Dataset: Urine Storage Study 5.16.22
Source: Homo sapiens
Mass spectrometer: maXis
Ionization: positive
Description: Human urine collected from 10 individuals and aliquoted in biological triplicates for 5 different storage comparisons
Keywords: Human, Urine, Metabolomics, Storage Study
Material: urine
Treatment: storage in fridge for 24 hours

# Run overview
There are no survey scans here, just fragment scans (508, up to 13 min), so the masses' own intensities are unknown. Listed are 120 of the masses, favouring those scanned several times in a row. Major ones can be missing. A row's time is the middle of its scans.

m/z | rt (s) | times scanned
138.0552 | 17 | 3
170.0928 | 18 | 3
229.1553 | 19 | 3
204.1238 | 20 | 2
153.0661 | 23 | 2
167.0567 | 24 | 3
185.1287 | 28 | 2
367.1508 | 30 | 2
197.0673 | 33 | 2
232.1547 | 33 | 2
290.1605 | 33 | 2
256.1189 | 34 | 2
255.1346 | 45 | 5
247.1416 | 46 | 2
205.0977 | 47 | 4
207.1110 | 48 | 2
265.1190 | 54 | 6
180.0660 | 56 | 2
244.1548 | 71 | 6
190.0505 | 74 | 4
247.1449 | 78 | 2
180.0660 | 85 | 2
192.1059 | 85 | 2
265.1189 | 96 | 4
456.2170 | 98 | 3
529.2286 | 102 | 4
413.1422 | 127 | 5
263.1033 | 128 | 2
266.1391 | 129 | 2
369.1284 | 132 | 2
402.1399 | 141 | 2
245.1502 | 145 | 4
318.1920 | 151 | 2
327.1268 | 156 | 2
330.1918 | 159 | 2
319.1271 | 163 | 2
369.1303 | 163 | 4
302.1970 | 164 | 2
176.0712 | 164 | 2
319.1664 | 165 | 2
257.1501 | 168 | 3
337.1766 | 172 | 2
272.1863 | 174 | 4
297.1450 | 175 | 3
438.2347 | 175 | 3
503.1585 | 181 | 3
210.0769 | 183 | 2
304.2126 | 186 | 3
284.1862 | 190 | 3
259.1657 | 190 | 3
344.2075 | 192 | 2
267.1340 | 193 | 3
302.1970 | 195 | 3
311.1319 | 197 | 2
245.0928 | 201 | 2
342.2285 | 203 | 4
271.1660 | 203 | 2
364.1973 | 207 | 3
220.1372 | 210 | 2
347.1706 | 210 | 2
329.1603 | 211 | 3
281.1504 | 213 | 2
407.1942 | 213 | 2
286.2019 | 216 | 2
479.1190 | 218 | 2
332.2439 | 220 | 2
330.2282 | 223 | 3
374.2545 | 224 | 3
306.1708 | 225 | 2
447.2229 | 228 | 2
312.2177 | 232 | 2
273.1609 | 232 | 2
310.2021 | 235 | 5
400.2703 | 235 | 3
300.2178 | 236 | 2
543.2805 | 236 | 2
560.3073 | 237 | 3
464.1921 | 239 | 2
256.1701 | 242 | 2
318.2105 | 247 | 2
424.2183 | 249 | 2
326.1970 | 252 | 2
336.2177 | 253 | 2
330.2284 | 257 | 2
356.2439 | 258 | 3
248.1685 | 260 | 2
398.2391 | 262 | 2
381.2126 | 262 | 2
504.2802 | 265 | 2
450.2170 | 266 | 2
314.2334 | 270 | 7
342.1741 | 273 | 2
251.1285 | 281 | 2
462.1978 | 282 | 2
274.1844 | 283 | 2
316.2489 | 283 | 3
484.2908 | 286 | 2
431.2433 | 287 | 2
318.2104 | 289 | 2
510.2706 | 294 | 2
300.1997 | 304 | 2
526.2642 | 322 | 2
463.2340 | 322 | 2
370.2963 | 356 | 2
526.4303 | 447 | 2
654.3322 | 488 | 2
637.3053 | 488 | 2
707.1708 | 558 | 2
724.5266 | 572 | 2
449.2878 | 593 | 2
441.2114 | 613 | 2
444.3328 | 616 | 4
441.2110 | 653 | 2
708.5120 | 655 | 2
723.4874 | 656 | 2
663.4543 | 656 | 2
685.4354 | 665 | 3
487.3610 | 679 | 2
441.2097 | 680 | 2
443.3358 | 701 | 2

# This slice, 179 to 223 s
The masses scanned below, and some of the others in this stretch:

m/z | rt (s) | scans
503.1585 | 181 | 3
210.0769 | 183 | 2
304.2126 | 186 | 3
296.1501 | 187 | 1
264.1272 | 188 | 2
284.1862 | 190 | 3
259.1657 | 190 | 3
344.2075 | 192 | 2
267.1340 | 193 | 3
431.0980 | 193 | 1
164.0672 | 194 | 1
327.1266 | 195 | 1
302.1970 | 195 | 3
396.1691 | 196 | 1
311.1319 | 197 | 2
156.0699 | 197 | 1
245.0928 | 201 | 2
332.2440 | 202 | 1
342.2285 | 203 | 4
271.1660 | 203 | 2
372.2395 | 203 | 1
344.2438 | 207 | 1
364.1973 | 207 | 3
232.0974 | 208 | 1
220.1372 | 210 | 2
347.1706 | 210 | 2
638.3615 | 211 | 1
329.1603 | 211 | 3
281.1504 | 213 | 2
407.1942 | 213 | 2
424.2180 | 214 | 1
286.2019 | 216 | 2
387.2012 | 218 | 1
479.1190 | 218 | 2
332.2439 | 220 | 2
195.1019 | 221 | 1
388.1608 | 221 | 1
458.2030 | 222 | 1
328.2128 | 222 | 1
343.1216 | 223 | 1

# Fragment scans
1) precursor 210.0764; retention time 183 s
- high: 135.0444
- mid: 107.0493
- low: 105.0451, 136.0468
Composition C10H12NO4+; not identified further. Estimated probability 0.99.
Annotated peaks:
107.0493 = C7H7O+
135.0444 = C8H7O2+ loss of C2H5NO2

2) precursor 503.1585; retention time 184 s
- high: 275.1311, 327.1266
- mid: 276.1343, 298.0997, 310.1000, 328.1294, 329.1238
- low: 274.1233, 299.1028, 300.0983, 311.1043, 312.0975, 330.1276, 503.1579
Tentatively O=C(O)C1OC(Oc2cnc3c(c2)CCc2cc(Cl)ccc2C3=C2CCNCC2)C(O)C(O)C1O or a related isomer (C25H27ClN2O7, [M+H]+). Estimated probability 0.54.
Annotated peaks:
274.1233 = C19H16NO+
275.1311 = C16H20ClN2+
298.0997 = C18H17ClNO+
310.1000 = C19H17ClNO+
327.1266 = C19H20ClN2O+
503.1579 = C25H28ClN2O7+ precursor

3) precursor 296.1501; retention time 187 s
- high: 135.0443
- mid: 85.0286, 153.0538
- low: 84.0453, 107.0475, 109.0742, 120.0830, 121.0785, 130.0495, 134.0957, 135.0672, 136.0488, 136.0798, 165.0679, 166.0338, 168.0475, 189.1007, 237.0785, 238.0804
Composition C15H22NO5+; not identified further. This scan alone may not settle the call. Estimated probability 0.95.
Annotated peaks:
84.0453 = C4H6NO+
85.0286 = C4H5O2+
130.0495 = C5H8NO3+
135.0443 = C8H7O2+

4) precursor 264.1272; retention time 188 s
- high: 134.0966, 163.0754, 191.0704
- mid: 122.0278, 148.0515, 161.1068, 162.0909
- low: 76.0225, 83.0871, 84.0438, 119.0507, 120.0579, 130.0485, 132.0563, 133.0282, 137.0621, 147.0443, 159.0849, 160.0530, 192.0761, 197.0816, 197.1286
Low-mass fragments fit 134.0966 C9H12N+, 132.0563 C7H6N3+. No formula scored well. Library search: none.

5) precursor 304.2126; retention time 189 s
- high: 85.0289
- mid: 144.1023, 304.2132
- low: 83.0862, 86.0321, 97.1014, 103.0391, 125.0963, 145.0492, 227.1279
Lipid: CAR 8:0;O (C15H29NO5, [M+H]+).
Annotated peaks:
83.0862 = C6H11+
85.0289 = C4H5O2+
97.1014 = C7H13+
103.0391 = C4H7O3+
125.0963 = C8H13O+
144.1023 = C7H14NO2+
145.0492 = C6H9O4+
227.1279 = C12H19O4+
304.2132 = C15H30NO5+ precursor

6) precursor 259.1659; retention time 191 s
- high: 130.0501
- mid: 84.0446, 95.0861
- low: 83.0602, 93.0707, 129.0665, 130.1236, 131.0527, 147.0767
Tentatively 4-methylhexanoylglutamine, CCC(C)CCC(=O)NC(CCC(N)=O)C(=O)O or a related isomer (C12H22N2O4, [M+H]+). Estimated probability 0.52. Class: Carboxylic acids and derivatives.
Annotated peaks:
83.0602 = C4H7N2+
84.0446 = C4H6NO+
93.0707 = C7H9+
95.0861 = C7H11+
129.0665 = C5H9N2O2+
130.0501 = C5H8NO3+
130.1236 = C7H16NO+
147.0767 = C5H11N2O3+

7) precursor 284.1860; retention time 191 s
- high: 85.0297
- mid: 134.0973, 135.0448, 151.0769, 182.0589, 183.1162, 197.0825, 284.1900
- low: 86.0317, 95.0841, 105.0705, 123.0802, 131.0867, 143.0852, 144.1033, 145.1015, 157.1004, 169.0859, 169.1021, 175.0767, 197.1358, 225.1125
Lipid: CAR 8:2 (C15H25NO4, [M+H]+).
Annotated peaks:
105.0705 = C8H9+
123.0802 = C8H11O+
131.0867 = C10H11+
134.0973 = C9H12N+
135.0448 = C8H7O2+
143.0852 = C11H11+
145.1015 = C11H13+
169.0859 = C9H13O3+
169.1021 = C13H13+
225.1125 = C12H17O4+ loss of C3H9N

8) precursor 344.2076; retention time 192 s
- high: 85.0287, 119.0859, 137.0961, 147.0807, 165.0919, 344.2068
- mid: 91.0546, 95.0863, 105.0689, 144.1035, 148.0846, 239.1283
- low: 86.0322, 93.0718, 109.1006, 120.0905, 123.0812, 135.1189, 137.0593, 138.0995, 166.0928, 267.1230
acylcarnitine; CAR 10:2;O2; C17H29NO6; [M+H]+.
Annotated peaks:
85.0287 = C4H5O2+
91.0546 = C7H7+
95.0863 = C7H11+
109.1006 = C8H13+
119.0859 = C9H11+
123.0812 = C8H11O+
137.0593 = C8H9O2+
137.0961 = C9H13O+
147.0807 = C10H11O+
165.0919 = C10H13O2+
239.1283 = C13H19O4+
267.1230 = C14H19O5+

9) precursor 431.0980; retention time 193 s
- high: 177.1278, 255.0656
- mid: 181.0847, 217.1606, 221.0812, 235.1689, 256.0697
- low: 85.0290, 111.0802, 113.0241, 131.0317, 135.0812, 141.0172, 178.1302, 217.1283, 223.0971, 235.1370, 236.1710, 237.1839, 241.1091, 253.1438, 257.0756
Ion formula probably C21H19O10+. This scan alone may not settle the call.

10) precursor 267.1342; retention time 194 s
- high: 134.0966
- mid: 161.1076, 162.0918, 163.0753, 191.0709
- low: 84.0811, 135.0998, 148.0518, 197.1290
Ion formula probably C13H19N2O4+. This spectrum alone may not be enough to confirm it. Estimated probability 0.64.
Annotated peaks:
84.0811 = C5H10N+
134.0966 = C9H12N+
161.1076 = C10H13N2+
162.0918 = C10H12NO+
163.0753 = C10H11O2+
191.0709 = C11H11O3+ loss of C2H8N2O
197.1290 = C10H17N2O2+ loss of C3H2O2
Candidates for C13H18N2O4 [M+H]+, with the chance of each:
COC(=O)c1cc(NC(CC(C)C)C(=O)O)ccn1, p=0.11
COC(=O)c1ccc(NC(CC(C)C)C(=O)O)cn1 (in silico), p=0.09
none of these, p=0.80

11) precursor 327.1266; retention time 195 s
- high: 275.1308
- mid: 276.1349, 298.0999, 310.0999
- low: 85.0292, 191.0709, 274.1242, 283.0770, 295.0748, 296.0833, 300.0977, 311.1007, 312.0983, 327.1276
Likely formula C19H19ClN2O ([M+H]+, ion C19H20ClN2O+).

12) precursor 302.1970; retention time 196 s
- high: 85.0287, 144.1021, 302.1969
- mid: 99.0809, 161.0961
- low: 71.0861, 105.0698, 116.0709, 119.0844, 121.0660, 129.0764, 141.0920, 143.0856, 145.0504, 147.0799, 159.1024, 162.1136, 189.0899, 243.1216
[M+H]+ of CAR 8:1;O, C15H27NO5 (rule-based lipid annotation). Only the carbons, unsaturation and extra oxygens of the chain are known.
Annotated peaks:
71.0861 = C5H11+
85.0287 = C4H5O2+
99.0809 = C6H11O+
105.0698 = C8H9+
116.0709 = C5H10NO2+
121.0660 = C8H9O+
141.0920 = C8H13O2+
143.0856 = C11H11+
144.1021 = C7H14NO2+
145.0504 = C6H9O4+
147.0799 = C10H11O+
159.1024 = C8H15O3+
161.0961 = C11H13O+
162.1136 = C7H16NO3+
302.1969 = C15H28NO5+ precursor

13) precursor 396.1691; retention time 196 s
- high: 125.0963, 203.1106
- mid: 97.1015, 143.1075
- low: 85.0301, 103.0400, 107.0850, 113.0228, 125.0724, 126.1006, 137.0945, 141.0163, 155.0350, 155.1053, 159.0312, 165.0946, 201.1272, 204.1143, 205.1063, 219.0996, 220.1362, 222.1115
Ion formula probably C16H30NO8S+. Estimated probability 0.78.
Annotated peaks:
97.1015 = C7H13+
103.0400 = C4H7O3+
107.0850 = C8H11+
113.0228 = C5H5O3+
125.0963 = C8H13O+
143.1075 = C8H15O2+
155.0350 = C7H7O4+
165.0946 = C7H17O2S+
201.1272 = C14H17O+
203.1106 = C10H19O2S+
220.1362 = C10H22NO2S+

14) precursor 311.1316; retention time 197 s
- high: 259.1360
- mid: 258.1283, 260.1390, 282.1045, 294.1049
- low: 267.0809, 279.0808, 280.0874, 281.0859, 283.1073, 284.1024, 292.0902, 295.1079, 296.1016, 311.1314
[M+H]+ of C19H19ClN2, probably Desloratadine, Clc1ccc2c(c1)CCc1cccnc1C2=C1CCNCC1. Estimated probability 0.83. Class: Benzazepines.
Annotated peaks:
259.1360 = C19H17N+•
267.0809 = C17H14ClN+•
279.0808 = C18H14ClN+•
282.1045 = C18H17ClN+ loss of CH3N
294.1049 = C19H17ClN+ loss of NH3
311.1314 = C19H20ClN2+ precursor
Candidates for C19H19ClN2 [M+H]+, with the chance of each:
Desloratadine, Clc1ccc2c(c1)CCc1cccnc1C2=C1CCNCC1, p=0.83
Clc1ccc2c(c1)CCc1ccncc1C2=C1CCNCC1, p=0.04
none of these, p=0.13

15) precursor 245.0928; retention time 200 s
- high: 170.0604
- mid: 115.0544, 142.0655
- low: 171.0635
Likely formula C13H12N2O3 ([M+H]+, ion C13H13N2O3+). Estimated probability 1.00. Class: Carboxylic acids and derivatives.
Annotated peaks:
115.0544 = C9H7+
142.0655 = C10H8N+
170.0604 = C11H8NO+ loss of C2H5NO2

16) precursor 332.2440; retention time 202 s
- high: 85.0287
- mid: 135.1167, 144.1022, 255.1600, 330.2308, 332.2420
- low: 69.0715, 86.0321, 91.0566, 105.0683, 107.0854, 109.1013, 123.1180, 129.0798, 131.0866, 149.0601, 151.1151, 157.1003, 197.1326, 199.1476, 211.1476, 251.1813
acylcarnitine; CAR 10:0;O; C17H33NO5; [M+H]+.
Annotated peaks:
85.0287 = C4H5O2+
107.0854 = C8H11+
109.1013 = C8H13+
123.1180 = C9H15+
131.0866 = C10H11+
135.1167 = C10H15+
144.1022 = C7H14NO2+
149.0601 = C9H9O2+
199.1476 = C15H19+
255.1600 = C14H23O4+
332.2420 = C17H34NO5+ precursor

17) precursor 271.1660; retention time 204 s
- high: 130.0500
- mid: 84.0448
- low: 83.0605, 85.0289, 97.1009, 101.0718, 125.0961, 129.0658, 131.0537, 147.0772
Likely formula C13H22N2O4 ([M+H]+, ion C13H23N2O4+). Estimated probability 0.94. Class: Carboxylic acids and derivatives.
Annotated peaks:
83.0605 = C4H7N2+
84.0448 = C4H6NO+
85.0289 = C4H5O2+
97.1009 = C7H13+
101.0718 = C4H9N2O+
125.0961 = C8H13O+
129.0658 = C5H9N2O2+
130.0500 = C5H8NO3+
147.0772 = C5H11N2O3+

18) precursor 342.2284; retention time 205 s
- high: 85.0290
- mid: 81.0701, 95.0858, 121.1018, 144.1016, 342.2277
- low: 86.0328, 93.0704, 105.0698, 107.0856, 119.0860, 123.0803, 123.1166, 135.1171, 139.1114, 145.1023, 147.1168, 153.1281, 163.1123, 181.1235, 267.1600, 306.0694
acylcarnitine; CAR 11:2;O; C18H31NO5; [M+H]+. Only the carbons, unsaturation and extra oxygens of the chain are known.
Annotated peaks:
81.0701 = C6H9+
85.0290 = C4H5O2+
93.0704 = C7H9+
95.0858 = C7H11+
105.0698 = C8H9+
107.0856 = C8H11+
119.0860 = C9H11+
121.1018 = C9H13+
123.0803 = C8H11O+
123.1166 = C9H15+
135.1171 = C10H15+
139.1114 = C9H15O+
144.1016 = C7H14NO2+
145.1023 = C11H13+
147.1168 = C11H15+
153.1281 = C10H17O+
163.1123 = C11H15O+
181.1235 = C11H17O2+
267.1600 = C15H23O4+ loss of C3H9NO
342.2277 = C18H32NO5+ precursor

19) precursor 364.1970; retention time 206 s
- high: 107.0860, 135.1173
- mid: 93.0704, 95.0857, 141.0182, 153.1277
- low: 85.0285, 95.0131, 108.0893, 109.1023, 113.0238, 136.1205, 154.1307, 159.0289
Likely formula C16H26O8 ([M+NH4]+, ion C16H30NO8+). Estimated probability 0.98.
Annotated peaks:
85.0285 = C4H5O2+
93.0704 = C7H9+
95.0131 = C5H3O2+
95.0857 = C7H11+
107.0860 = C8H11+
109.1023 = C8H13+
113.0238 = C5H5O3+
135.1173 = C10H15+
141.0182 = C6H5O4+
153.1277 = C10H17O+
159.0289 = C6H7O5+

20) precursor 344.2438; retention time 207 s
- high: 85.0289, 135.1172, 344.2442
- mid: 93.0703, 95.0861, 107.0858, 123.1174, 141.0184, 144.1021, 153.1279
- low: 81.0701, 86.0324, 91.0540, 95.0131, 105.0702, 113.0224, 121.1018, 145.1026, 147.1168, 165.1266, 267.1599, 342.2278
Fragments are those of a acylcarnitine. Mass fits CAR 11:1;O, C18H33NO5, as [M+H]+. The places of the oxygens and of any double bond are not determined.
Annotated peaks:
81.0701 = C6H9+
85.0289 = C4H5O2+
91.0540 = C7H7+
93.0703 = C7H9+
95.0131 = C5H3O2+
95.0861 = C7H11+
105.0702 = C8H9+
107.0858 = C8H11+
121.1018 = C9H13+
123.1174 = C9H15+
135.1172 = C10H15+
141.0184 = C6H5O4+
144.1021 = C7H14NO2+
147.1168 = C11H15+
153.1279 = C10H17O+
267.1599 = C15H23O4+
344.2442 = C18H34NO5+ precursor

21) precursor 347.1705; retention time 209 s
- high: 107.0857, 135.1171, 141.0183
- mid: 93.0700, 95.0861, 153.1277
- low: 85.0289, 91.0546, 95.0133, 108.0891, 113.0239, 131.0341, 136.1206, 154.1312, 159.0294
Comes out with scan 19, and the two masses fit one molecule, C16H26O8, as [M+NH4]+ there and [M+H]+ here. The ion is then C16H27O8+.
Annotated peaks:
85.0289 = C4H5O2+
91.0546 = C7H7+
93.0700 = C7H9+
95.0133 = C5H3O2+
95.0861 = C7H11+
107.0857 = C8H11+
113.0239 = C5H5O3+
135.1171 = C10H15+
141.0183 = C6H5O4+
153.1277 = C10H17O+
159.0294 = C6H7O5+

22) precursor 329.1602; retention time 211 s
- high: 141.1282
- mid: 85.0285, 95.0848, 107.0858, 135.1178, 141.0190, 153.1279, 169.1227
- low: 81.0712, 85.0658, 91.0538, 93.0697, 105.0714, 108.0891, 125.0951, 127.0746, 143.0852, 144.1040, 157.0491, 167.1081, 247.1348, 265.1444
Composition C16H25O7+; not identified further. Estimated probability 0.98.
Annotated peaks:
85.0285 = C4H5O2+
85.0658 = C5H9O+
91.0538 = C7H7+
93.0697 = C7H9+
95.0848 = C7H11+
107.0858 = C8H11+
127.0746 = C7H11O2+
135.1178 = C10H15+
141.0190 = C6H5O4+
141.1282 = C9H17O+
143.0852 = C11H11+
153.1279 = C10H17O+
157.0491 = C7H9O4+
169.1227 = C10H17O2+
265.1444 = C15H21O4+ loss of CH2O2 + H2O

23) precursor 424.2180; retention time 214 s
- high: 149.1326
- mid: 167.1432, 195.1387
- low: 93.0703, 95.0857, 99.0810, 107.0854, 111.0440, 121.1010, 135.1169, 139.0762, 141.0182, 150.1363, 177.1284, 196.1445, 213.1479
Likely formula C18H30O10 ([M+NH4]+, ion C18H34NO10+). Estimated probability 0.98.
Annotated peaks:
93.0703 = C7H9+
95.0857 = C7H11+
99.0810 = C6H11O+
107.0854 = C8H11+
111.0440 = C6H7O2+
121.1010 = C9H13+
135.1169 = C10H15+
139.0762 = C8H11O2+
141.0182 = C6H5O4+
149.1326 = C11H17+
167.1432 = C11H19O+
177.1284 = C12H17O+
195.1387 = C12H19O2+

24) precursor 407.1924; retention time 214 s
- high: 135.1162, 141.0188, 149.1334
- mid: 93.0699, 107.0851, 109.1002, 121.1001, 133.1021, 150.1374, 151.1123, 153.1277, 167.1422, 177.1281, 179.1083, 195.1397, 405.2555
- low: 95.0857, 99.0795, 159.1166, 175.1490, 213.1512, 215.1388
Likely formula C18H30O10 ([M+H]+, ion C18H31O10+). Estimated probability 0.91.
Annotated peaks:
93.0699 = C7H9+
95.0857 = C7H11+
107.0851 = C8H11+
133.1021 = C10H13+
135.1162 = C10H15+
141.0188 = C6H5O4+
149.1334 = C11H17+
151.1123 = C10H15O+
153.1277 = C10H17O+
159.1166 = C12H15+
175.1490 = C13H19+
177.1281 = C12H17O+

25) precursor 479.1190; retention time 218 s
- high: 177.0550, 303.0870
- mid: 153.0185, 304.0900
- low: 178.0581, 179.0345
Composition C22H23O12+; not identified further. Estimated probability 1.00.
Annotated peaks:
153.0185 = C7H5O4+
177.0550 = C10H9O3+
179.0345 = C9H7O4+
303.0870 = C16H15O6+

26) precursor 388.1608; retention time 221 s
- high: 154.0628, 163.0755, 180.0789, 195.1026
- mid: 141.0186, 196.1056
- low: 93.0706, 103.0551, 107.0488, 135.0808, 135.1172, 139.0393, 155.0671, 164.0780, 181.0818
Likely formula C17H22O9 ([M+NH4]+, ion C17H26NO9+). Estimated probability 0.98.
Annotated peaks:
93.0706 = C7H9+
103.0551 = C8H7+
107.0488 = C7H7O+
135.0808 = C9H11O+
135.1172 = C10H15+
139.0393 = C7H7O3+
141.0186 = C6H5O4+
154.0628 = C8H10O3+•
163.0755 = C10H11O2+
180.0789 = C10H12O3+•
195.1026 = C11H15O3+
Candidates for C17H22O9 [M+NH4]+, with the chance of each:
C=CCc1cc(OC)c(OC2OC(C(=O)O)C(O)C(O)C2O)c(OC)c1 (in silico), p=0.16
C=CCc1cc(OC)c(OC)c(OC2OC(C(=O)O)C(O)C(O)C2O)c1 (in silico), p=0.04
none of these, p=0.80

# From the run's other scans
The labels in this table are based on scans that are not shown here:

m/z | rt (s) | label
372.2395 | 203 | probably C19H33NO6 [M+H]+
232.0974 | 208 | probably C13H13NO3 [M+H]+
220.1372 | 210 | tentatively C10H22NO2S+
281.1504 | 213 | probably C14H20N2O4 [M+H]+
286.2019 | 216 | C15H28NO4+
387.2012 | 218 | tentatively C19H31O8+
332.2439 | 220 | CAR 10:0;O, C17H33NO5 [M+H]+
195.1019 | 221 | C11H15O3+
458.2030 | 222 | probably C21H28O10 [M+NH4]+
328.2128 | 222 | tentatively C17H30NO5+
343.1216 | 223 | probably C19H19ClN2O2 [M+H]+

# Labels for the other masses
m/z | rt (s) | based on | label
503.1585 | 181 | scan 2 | tentatively O=C(O)C1OC(Oc2cnc3c(c2)CCc2cc(Cl)ccc2C3=C2CCNCC2)C(O)C(O)C1O or an isomer, C25H27ClN2O7 [M+H]+
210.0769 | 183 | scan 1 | C10H12NO4+
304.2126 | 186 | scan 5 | CAR 8:0;O, C15H29NO5 [M+H]+
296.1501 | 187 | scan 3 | probably C15H22NO5+
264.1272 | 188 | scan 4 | unknown
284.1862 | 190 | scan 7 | CAR 8:2, C15H25NO4 [M+H]+
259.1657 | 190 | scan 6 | tentatively 4-methylhexanoylglutamine or an isomer, C12H22N2O4 [M+H]+
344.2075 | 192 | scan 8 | CAR 10:2;O2, C17H29NO6 [M+H]+
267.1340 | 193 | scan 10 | tentatively C13H19N2O4+
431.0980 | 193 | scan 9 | tentatively C21H19O10+
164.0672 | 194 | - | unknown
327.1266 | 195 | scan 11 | probably C19H19ClN2O [M+H]+
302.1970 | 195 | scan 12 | CAR 8:1;O, C15H27NO5 [M+H]+
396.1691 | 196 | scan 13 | tentatively C16H30NO8S+
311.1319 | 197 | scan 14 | likely Desloratadine, C19H19ClN2 [M+H]+
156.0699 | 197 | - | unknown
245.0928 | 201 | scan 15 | probably C13H12N2O3 [M+H]+
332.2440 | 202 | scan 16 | CAR 10:0;O, C17H33NO5 [M+H]+
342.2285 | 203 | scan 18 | CAR 11:2;O, C18H31NO5 [M+H]+
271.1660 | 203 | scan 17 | probably C13H22N2O4 [M+H]+
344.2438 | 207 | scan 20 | CAR 11:1;O, C18H33NO5 [M+H]+
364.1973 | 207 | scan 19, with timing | probably [M+NH4]+ of the molecule that gives 347.1706 (C16H26O8)
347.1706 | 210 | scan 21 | probably C16H26O8 [M+H]+
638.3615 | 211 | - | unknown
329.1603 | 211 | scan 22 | C16H25O7+
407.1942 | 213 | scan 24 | probably C18H30O10 [M+H]+
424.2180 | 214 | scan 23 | probably C18H30O10 [M+NH4]+
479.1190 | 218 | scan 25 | C22H23O12+
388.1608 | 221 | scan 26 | probably C17H22O9 [M+NH4]+

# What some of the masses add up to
- At 210 s, 2 masses probably come from one molecule, C16H26O8: 347.1706 [M+H]+ and 364.1973 [M+NH4]+.